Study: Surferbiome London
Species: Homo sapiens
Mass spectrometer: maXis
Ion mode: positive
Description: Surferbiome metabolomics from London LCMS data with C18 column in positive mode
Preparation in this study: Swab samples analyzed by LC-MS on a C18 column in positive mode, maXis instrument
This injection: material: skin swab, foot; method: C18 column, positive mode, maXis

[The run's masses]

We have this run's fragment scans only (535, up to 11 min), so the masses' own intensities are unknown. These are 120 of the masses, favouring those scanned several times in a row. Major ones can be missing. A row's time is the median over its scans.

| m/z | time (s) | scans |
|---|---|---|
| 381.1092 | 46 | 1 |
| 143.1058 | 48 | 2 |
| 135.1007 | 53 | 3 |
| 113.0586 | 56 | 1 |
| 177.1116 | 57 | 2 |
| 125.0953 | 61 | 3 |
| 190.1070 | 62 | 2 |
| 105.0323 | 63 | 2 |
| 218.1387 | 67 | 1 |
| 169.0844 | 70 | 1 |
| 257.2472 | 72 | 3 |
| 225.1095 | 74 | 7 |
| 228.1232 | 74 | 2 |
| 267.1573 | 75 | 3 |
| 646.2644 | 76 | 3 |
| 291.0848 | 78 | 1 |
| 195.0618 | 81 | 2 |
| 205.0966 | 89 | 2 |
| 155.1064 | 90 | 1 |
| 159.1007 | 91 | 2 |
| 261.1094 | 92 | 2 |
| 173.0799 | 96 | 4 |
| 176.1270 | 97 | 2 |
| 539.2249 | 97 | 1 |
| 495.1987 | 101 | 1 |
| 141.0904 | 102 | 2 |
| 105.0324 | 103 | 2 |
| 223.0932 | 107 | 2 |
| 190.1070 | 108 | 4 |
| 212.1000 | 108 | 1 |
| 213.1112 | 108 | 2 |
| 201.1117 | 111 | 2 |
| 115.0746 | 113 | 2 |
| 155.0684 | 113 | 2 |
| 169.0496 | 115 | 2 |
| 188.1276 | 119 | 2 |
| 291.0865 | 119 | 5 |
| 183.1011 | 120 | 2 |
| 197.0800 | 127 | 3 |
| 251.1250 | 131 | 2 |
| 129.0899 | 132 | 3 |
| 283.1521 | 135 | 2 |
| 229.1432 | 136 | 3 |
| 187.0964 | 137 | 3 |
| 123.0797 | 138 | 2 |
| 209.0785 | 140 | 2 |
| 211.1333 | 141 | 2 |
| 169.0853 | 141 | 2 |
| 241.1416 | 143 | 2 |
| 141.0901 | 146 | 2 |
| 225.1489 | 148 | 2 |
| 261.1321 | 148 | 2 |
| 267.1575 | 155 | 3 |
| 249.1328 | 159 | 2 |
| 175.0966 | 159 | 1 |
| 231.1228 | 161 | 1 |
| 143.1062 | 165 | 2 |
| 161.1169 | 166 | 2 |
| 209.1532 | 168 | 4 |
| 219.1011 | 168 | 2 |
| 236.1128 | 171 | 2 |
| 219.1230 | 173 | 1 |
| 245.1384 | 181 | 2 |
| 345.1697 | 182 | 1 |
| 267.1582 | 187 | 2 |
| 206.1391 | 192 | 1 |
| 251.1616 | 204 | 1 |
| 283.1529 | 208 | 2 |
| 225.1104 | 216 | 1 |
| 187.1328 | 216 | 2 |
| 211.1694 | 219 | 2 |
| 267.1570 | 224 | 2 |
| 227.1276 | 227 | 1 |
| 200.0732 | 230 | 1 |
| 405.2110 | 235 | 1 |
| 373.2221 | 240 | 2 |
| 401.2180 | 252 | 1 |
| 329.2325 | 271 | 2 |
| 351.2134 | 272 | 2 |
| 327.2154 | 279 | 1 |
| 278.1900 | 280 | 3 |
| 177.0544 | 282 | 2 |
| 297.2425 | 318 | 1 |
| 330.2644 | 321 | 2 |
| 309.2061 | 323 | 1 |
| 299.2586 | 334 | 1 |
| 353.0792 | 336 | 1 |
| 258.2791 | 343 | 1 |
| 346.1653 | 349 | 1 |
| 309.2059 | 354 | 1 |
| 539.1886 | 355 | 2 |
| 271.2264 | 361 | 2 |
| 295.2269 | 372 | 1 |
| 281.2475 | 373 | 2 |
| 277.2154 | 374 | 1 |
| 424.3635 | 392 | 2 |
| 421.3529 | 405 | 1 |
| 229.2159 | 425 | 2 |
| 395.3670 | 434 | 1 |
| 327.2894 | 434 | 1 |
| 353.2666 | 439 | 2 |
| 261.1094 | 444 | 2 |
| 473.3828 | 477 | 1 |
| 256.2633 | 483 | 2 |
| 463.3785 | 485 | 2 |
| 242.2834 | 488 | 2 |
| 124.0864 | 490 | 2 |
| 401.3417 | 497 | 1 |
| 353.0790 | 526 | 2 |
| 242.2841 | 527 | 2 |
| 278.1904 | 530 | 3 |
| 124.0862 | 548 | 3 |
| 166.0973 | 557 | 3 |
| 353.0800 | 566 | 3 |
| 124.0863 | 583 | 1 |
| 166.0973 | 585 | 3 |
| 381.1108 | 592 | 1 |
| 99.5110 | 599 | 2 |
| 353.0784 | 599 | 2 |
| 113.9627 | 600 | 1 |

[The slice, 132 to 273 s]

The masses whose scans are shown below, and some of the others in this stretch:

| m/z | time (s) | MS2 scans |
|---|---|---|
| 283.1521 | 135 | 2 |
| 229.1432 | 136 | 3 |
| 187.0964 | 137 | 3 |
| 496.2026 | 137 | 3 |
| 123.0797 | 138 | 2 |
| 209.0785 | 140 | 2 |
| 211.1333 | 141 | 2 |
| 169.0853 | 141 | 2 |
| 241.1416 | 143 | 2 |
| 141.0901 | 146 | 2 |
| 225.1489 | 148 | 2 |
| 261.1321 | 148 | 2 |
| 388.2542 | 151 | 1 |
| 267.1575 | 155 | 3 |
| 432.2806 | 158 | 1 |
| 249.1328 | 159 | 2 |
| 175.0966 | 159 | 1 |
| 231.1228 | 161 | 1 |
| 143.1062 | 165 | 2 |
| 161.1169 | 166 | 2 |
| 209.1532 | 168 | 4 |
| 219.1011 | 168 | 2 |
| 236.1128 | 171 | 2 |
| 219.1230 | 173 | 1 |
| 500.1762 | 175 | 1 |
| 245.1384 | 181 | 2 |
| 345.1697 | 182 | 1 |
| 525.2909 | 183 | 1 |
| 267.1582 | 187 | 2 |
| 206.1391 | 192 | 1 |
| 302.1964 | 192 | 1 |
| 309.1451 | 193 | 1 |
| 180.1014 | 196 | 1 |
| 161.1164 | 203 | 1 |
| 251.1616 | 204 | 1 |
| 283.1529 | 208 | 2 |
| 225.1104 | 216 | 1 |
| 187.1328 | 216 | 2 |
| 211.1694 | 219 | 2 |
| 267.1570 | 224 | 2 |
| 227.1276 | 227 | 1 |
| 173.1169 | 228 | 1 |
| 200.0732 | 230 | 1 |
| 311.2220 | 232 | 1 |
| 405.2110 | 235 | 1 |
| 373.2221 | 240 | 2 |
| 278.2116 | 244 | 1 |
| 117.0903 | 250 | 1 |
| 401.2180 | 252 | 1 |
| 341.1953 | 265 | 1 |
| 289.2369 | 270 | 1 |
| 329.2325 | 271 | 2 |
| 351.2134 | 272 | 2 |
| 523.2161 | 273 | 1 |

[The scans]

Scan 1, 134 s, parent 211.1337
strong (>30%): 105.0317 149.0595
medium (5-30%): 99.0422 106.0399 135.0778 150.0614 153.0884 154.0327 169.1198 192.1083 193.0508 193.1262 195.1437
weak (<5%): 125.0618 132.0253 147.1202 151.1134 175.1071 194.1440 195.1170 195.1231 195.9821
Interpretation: C12H19O3+; most likely C12H18O3 as [M+H]+. No structure assigned. A better scan would help confirm this.
Fragment ions: 149.0595 = C9H9O2+

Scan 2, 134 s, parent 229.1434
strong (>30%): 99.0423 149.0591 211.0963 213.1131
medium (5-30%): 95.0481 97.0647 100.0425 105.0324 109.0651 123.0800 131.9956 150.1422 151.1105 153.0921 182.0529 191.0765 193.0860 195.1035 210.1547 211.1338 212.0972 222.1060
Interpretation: Tentative composition C12H21O4+. Much of the strong signal is not assigned to this ion.

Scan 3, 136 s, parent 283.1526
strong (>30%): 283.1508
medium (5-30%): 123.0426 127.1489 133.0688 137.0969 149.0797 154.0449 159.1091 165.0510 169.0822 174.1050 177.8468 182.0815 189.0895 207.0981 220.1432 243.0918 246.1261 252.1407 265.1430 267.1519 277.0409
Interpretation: Tentative composition C15H23O5+. A better scan would help confirm this. Much of the strong signal is not assigned to this ion.

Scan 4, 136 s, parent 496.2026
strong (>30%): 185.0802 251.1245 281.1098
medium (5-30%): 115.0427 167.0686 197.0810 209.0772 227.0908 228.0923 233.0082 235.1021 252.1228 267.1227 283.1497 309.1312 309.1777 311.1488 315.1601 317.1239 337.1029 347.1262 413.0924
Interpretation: Tentative composition C20H34NO13+.
Fragment ions: 317.1239 = C17H19NO5+• | 311.1488 = C16H23O6+ | 267.1227 = C14H19O5+ | 252.1228 = C13H18NO4+ | 228.0923 = C18H12+• | 227.0908 = C11H15O5+ | 197.0810 = C10H13O4+ | 185.0802 = C9H13O4+ | 167.0686 = C9H11O3+

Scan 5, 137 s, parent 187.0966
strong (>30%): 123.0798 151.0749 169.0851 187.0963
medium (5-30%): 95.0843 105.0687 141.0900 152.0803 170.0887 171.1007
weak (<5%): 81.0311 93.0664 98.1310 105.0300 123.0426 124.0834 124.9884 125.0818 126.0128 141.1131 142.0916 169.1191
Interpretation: Ion formula C9H15O4+; adduct and structure open.
Fragment ions: 187.0963 = C9H15O4+ precursor | 169.0851 = C9H13O3+ loss of H2O | 151.0749 = C9H11O2+ loss of 2 H2O | 141.0900 = C8H13O2+ loss of CH2O2 | 123.0798 = C8H11O+ loss of CH2O2 + H2O | 123.0426 = C7H7O2+ | 105.0687 = C8H9+ | 95.0843 = C7H11+ loss of C2H4O4

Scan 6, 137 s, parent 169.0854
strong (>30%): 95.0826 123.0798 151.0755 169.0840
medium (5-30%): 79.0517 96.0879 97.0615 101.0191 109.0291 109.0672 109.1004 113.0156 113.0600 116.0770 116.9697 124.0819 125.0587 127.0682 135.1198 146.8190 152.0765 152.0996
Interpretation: C9H13O3+; most likely C9H12O3 as [M+H]+. No structure assigned.
Fragment ions: 169.0840 = C9H13O3+ precursor | 151.0755 = C9H11O2+ loss of H2O | 125.0587 = C7H9O2+ loss of C2H4O | 123.0798 = C8H11O+ loss of CH2O2 | 113.0600 = C6H9O2+ loss of C3H4O

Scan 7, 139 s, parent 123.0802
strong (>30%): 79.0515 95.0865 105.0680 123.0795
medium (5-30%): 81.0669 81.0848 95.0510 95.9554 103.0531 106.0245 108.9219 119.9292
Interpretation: Tentative composition C8H11O+.

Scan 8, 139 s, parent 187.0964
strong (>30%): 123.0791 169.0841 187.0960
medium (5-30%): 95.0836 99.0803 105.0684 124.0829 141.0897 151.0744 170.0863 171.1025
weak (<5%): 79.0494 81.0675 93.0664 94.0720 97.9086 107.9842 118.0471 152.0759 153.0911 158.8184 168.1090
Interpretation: C9H15O4+; most likely C9H14O4 as [M+H]+. No structure assigned.
Ranked candidates for C9H14O4 [M+H]+: 3-(7-oxooxepan-2-yl)propanoic acid, O=C(O)CCC1CCCCC(=O)O1: 0.06 | none of these: 0.94
Fragment ions: 187.0960 = C9H15O4+ precursor | 151.0744 = C9H11O2+ loss of 2 H2O | 141.0897 = C8H13O2+ loss of CH2O2 | 123.0791 = C8H11O+ loss of CH2O2 + H2O | 99.0803 = C6H11O+ loss of C3H4O3

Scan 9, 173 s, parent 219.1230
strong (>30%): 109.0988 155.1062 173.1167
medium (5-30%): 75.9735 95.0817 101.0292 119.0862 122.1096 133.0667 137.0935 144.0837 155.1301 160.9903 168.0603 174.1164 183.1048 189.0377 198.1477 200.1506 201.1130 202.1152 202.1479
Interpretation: Ion formula C10H19O5+; adduct and structure open.
Fragment ions: 173.1167 = C9H17O3+ loss of CH2O2 | 155.1062 = C9H15O2+ loss of CH2O2 + H2O

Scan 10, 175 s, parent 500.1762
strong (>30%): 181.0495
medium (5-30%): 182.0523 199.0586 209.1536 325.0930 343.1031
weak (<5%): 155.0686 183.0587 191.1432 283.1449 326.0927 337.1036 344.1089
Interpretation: C22H30NO12+; most likely C22H26O12 as [M+NH4]+. No structure assigned.
Ranked candidates for C22H26O12 [M+NH4]+: 4-Hydroxy-2-methoxyphenol 1-O-(6-O-syringoyl)glucoside, COc1cc(O)ccc1OC1OC(COC(=O)c2cc(OC)c(O)c(OC)c2)C(O)C(O)C1O: 0.23 | COc1cc(OC2OC(COC(=O)c3cc(OC)c(O)c(OC)c3)C(O)C(O)C2O)ccc1O: 0.12 | none of these: 0.65
Fragment ions: 343.1031 = C15H19O9+ | 209.1536 = C13H21O2+ | 199.0586 = C9H11O5+ | 181.0495 = C9H9O4+

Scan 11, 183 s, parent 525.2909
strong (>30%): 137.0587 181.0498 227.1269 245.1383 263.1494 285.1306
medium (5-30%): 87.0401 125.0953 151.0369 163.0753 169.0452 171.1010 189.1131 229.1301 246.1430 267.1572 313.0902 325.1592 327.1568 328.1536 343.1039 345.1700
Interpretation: Tentative composition C24H45O12+. This ion alone may not settle the call.
Fragment ions: 285.1306 = C14H21O6+ | 267.1572 = C15H23O4+ | 263.1494 = C12H23O6+ | 245.1383 = C12H21O5+ | 227.1269 = C12H19O4+ | 181.0498 = C9H9O4+ | 171.1010 = C9H15O3+ | 163.0753 = C10H11O2+ | 137.0587 = C8H9O2+ | 125.0953 = C8H13O+

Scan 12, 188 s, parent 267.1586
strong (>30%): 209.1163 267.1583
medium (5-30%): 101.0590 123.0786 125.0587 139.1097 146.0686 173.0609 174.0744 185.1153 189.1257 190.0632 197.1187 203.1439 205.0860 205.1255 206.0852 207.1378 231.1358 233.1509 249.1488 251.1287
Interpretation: Ion formula C15H23O4+; adduct and structure open.
Ranked candidates for C15H22O4 [M+H]+: CC1=COC2OC3(C)CCC4C(C)CCC1C24OO3: 0.38 | CC1CCC2OC23C(=O)C2OC2C(C(C)(C)O)C13C: 0.05 | none of these: 0.57
Fragment ions: 267.1583 = C15H23O4+ precursor | 249.1488 = C15H21O3+ loss of H2O | 231.1358 = C15H19O2+ loss of 2 H2O | 209.1163 = C12H17O3+ loss of C3H6O | 207.1378 = C13H19O2+ loss of C2H4O2 | 205.0860 = C12H13O3+ | 189.1257 = C13H17O+ loss of C2H6O3 | 125.0587 = C7H9O2+ | 101.0590 = C5H9O2+

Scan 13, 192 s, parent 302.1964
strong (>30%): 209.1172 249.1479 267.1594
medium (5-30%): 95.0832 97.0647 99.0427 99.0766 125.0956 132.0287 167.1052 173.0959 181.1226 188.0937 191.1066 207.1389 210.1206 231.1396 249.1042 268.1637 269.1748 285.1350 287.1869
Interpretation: C15H28NO5+; most likely C15H24O5 as [M+NH4]+. No structure assigned.
Fragment ions: 267.1594 = C15H23O4+ loss of H2O + NH3 | 249.1479 = C15H21O3+ loss of 2 H2O + NH3 | 209.1172 = C12H17O3+ | 191.1066 = C12H15O2+ | 181.1226 = C11H17O2+ | 173.0959 = C12H13O+ | 167.1052 = C10H15O2+ | 125.0956 = C8H13O+ | 99.0427 = C5H7O2+ | 97.0647 = C6H9O+

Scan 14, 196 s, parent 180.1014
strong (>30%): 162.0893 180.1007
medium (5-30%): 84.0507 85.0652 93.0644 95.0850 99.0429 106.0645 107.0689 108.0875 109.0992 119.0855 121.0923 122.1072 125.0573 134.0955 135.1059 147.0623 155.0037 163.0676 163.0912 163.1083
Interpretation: Ion formula C10H14NO2+; adduct and structure open.

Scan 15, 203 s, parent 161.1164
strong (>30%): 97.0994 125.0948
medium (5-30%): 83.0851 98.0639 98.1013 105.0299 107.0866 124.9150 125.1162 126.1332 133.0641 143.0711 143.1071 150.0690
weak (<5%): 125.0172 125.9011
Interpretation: Tentative composition C8H17O3+. This ion alone may not settle the call.

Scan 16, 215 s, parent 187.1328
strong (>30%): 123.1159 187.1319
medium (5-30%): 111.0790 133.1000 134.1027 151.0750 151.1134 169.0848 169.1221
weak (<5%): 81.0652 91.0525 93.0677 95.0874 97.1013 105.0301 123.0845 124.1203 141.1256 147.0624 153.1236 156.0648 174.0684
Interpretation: Ion formula C10H19O3+; adduct and structure open.
Ranked candidates for C10H18O3 [M+H]+: 4-ethyl-6-(2-hydroxyethyl)-3-methyloxan-2-one, CCC1CC(CCO)OC(=O)C1C: 0.07 | 3-butyl-6-(hydroxymethyl)oxan-2-one, CCCCC1CCC(CO)OC1=O: 0.06 | none of these: 0.87
Fragment ions: 187.1319 = C10H19O3+ precursor | 169.1221 = C10H17O2+ loss of H2O | 133.1000 = C10H13+ loss of 3 H2O | 123.1159 = C9H15+ loss of CH2O2 + H2O | 111.0790 = C7H11O+ loss of C3H8O2 | 97.1013 = C7H13+ loss of C3H6O3

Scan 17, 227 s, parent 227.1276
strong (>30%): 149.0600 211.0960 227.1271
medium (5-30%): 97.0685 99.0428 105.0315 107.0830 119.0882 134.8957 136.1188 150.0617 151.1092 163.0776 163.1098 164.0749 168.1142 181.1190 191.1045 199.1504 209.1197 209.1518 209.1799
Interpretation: Ion formula C12H19O4+; adduct and structure open.
Ranked candidates for C12H18O4 [M+H]+: Senkyunolide N, CCCCC1OC(=O)C2=C1CCC(O)C2O: 0.13 | Chloriolide, CC1CCCC(O)C=CC(O)C=CC(=O)O1: 0.04 | none of these: 0.83
Fragment ions: 227.1271 = C12H19O4+ precursor | 211.0960 = C11H15O4+ loss of CH4 | 149.0600 = C9H9O2+ | 99.0428 = C5H7O2+

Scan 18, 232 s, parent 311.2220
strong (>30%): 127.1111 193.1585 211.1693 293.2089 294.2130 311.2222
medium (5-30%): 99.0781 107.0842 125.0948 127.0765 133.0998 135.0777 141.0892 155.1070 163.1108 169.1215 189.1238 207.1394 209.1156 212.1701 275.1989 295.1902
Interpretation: Ion formula C18H31O4+; adduct and structure open.
Fragment ions: 311.2222 = C18H31O4+ precursor | 295.1902 = C17H27O4+ loss of CH4 | 293.2089 = C18H29O3+ loss of H2O | 275.1989 = C18H27O2+ loss of 2 H2O | 211.1693 = C13H23O2+ | 209.1156 = C12H17O3+ | 193.1585 = C13H21O+ | 169.1215 = C10H17O2+ | 163.1108 = C11H15O+ | 155.1070 = C9H15O2+ | 133.0998 = C10H13+ | 127.1111 = C8H15O+ | 125.0948 = C8H13O+ | 107.0842 = C8H11+

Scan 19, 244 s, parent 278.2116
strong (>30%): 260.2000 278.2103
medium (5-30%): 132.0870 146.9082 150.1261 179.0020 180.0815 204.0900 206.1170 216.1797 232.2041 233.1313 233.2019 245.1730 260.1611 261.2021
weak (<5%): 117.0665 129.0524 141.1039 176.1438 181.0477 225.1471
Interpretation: Ion formula C17H28NO2+; adduct and structure open.
Fragment ions: 278.2103 = C17H28NO2+ precursor | 260.2000 = C17H26NO+ loss of H2O | 232.2041 = C16H26N+ loss of CH2O2 | 206.1170 = C12H16NO2+ loss of C5H12 | 176.1438 = C12H18N+

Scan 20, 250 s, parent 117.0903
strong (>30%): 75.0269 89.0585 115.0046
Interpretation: Tentative composition C6H13O2+. May be an in-source fragment.

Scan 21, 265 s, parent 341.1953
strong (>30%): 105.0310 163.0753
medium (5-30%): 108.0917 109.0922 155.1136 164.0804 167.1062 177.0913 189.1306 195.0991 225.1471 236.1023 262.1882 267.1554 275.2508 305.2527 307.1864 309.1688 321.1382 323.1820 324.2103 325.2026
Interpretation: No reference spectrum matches. Formula: undetermined. Losses from the precursor: H2O to 323.1820, CH4O to 309.1688.

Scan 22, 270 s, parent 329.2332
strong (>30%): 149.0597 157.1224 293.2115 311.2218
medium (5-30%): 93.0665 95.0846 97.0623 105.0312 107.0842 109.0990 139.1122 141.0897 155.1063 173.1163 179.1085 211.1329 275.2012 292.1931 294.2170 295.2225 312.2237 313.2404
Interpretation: Ion formula C18H33O5+; adduct and structure open.
Fragment ions: 311.2218 = C18H31O4+ loss of H2O | 293.2115 = C18H29O3+ loss of 2 H2O | 275.2012 = C18H27O2+ loss of 3 H2O | 211.1329 = C12H19O3+ | 173.1163 = C9H17O3+ | 157.1224 = C9H17O2+ | 155.1063 = C9H15O2+ | 149.0597 = C9H9O2+ | 141.0897 = C8H13O2+ | 139.1122 = C9H15O+ | 107.0842 = C8H11+ | 95.0846 = C7H11+

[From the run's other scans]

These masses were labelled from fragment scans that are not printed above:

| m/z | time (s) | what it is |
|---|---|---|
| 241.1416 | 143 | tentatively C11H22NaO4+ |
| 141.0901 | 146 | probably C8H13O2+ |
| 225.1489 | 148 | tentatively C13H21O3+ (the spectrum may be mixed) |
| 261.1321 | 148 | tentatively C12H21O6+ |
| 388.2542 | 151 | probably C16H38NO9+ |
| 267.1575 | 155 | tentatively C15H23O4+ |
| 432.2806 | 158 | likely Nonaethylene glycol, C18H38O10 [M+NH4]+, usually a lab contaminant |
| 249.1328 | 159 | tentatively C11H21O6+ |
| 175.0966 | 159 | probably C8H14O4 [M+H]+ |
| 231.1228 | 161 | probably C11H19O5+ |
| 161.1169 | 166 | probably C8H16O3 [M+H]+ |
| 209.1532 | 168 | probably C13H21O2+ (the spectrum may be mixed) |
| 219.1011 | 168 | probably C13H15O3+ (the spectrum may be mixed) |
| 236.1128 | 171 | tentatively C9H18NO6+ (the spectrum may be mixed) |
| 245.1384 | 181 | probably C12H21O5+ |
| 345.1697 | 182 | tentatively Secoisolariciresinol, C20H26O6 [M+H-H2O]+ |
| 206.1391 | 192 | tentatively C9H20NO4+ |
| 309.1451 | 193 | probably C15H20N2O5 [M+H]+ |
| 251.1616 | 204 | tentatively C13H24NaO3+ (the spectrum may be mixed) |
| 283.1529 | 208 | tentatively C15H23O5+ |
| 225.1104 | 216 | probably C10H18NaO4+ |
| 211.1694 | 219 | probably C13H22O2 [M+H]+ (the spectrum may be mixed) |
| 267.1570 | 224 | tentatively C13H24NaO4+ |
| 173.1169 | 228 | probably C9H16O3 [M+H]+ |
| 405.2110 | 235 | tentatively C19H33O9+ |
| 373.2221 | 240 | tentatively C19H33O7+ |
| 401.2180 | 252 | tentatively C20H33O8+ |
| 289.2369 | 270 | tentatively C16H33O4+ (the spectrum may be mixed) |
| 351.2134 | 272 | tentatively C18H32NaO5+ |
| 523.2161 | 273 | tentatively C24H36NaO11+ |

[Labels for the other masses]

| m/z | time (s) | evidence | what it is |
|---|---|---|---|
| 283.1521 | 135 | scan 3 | tentatively C15H23O5+ (the spectrum may be mixed) |
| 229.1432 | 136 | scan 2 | tentatively C12H21O4+ (the spectrum may be mixed) |
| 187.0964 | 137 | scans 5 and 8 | probably C9H14O4 [M+H]+ |
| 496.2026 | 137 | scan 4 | tentatively C20H34NO13+ |
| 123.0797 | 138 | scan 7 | tentatively C8H11O+ |
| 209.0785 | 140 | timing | probably [M+Na]+ of the molecule that gives 187.0964 (C9H14O4) |
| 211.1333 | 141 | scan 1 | probably C12H18O3 [M+H]+ |
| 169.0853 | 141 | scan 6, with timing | probably [M+H-H2O]+ of the molecule that gives 187.0964 (C9H14O4) |
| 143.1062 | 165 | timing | probably [M+H-H2O]+ of the molecule that gives 161.1169 (C8H16O3) |
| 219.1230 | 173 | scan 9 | C10H19O5+ |
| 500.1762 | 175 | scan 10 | probably C22H26O12 [M+NH4]+ |
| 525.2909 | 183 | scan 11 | tentatively C24H45O12+ |
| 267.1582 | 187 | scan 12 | C15H23O4+ |
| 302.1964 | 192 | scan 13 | probably C15H24O5 [M+NH4]+ |
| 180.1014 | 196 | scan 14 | probably C10H14NO2+ |
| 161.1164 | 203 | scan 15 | tentatively C8H17O3+ |
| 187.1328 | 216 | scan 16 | C10H19O3+ |
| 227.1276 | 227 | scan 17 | C12H19O4+ |
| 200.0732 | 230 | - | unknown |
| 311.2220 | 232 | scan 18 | C18H31O4+ |
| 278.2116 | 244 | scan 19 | C17H28NO2+ |
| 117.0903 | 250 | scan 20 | tentatively C6H13O2+ |
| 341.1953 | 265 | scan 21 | unknown |
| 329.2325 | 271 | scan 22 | C18H33O5+ |

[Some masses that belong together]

- At 137 s, 3 masses probably come from one molecule, C9H14O4: 187.0964 [M+H]+, 209.0785 [M+Na]+ and 169.0853 [M+H-H2O]+.
- At 166 s, 2 masses probably come from one molecule, C8H16O3: 161.1169 [M+H]+ and 143.1062 [M+H-H2O]+.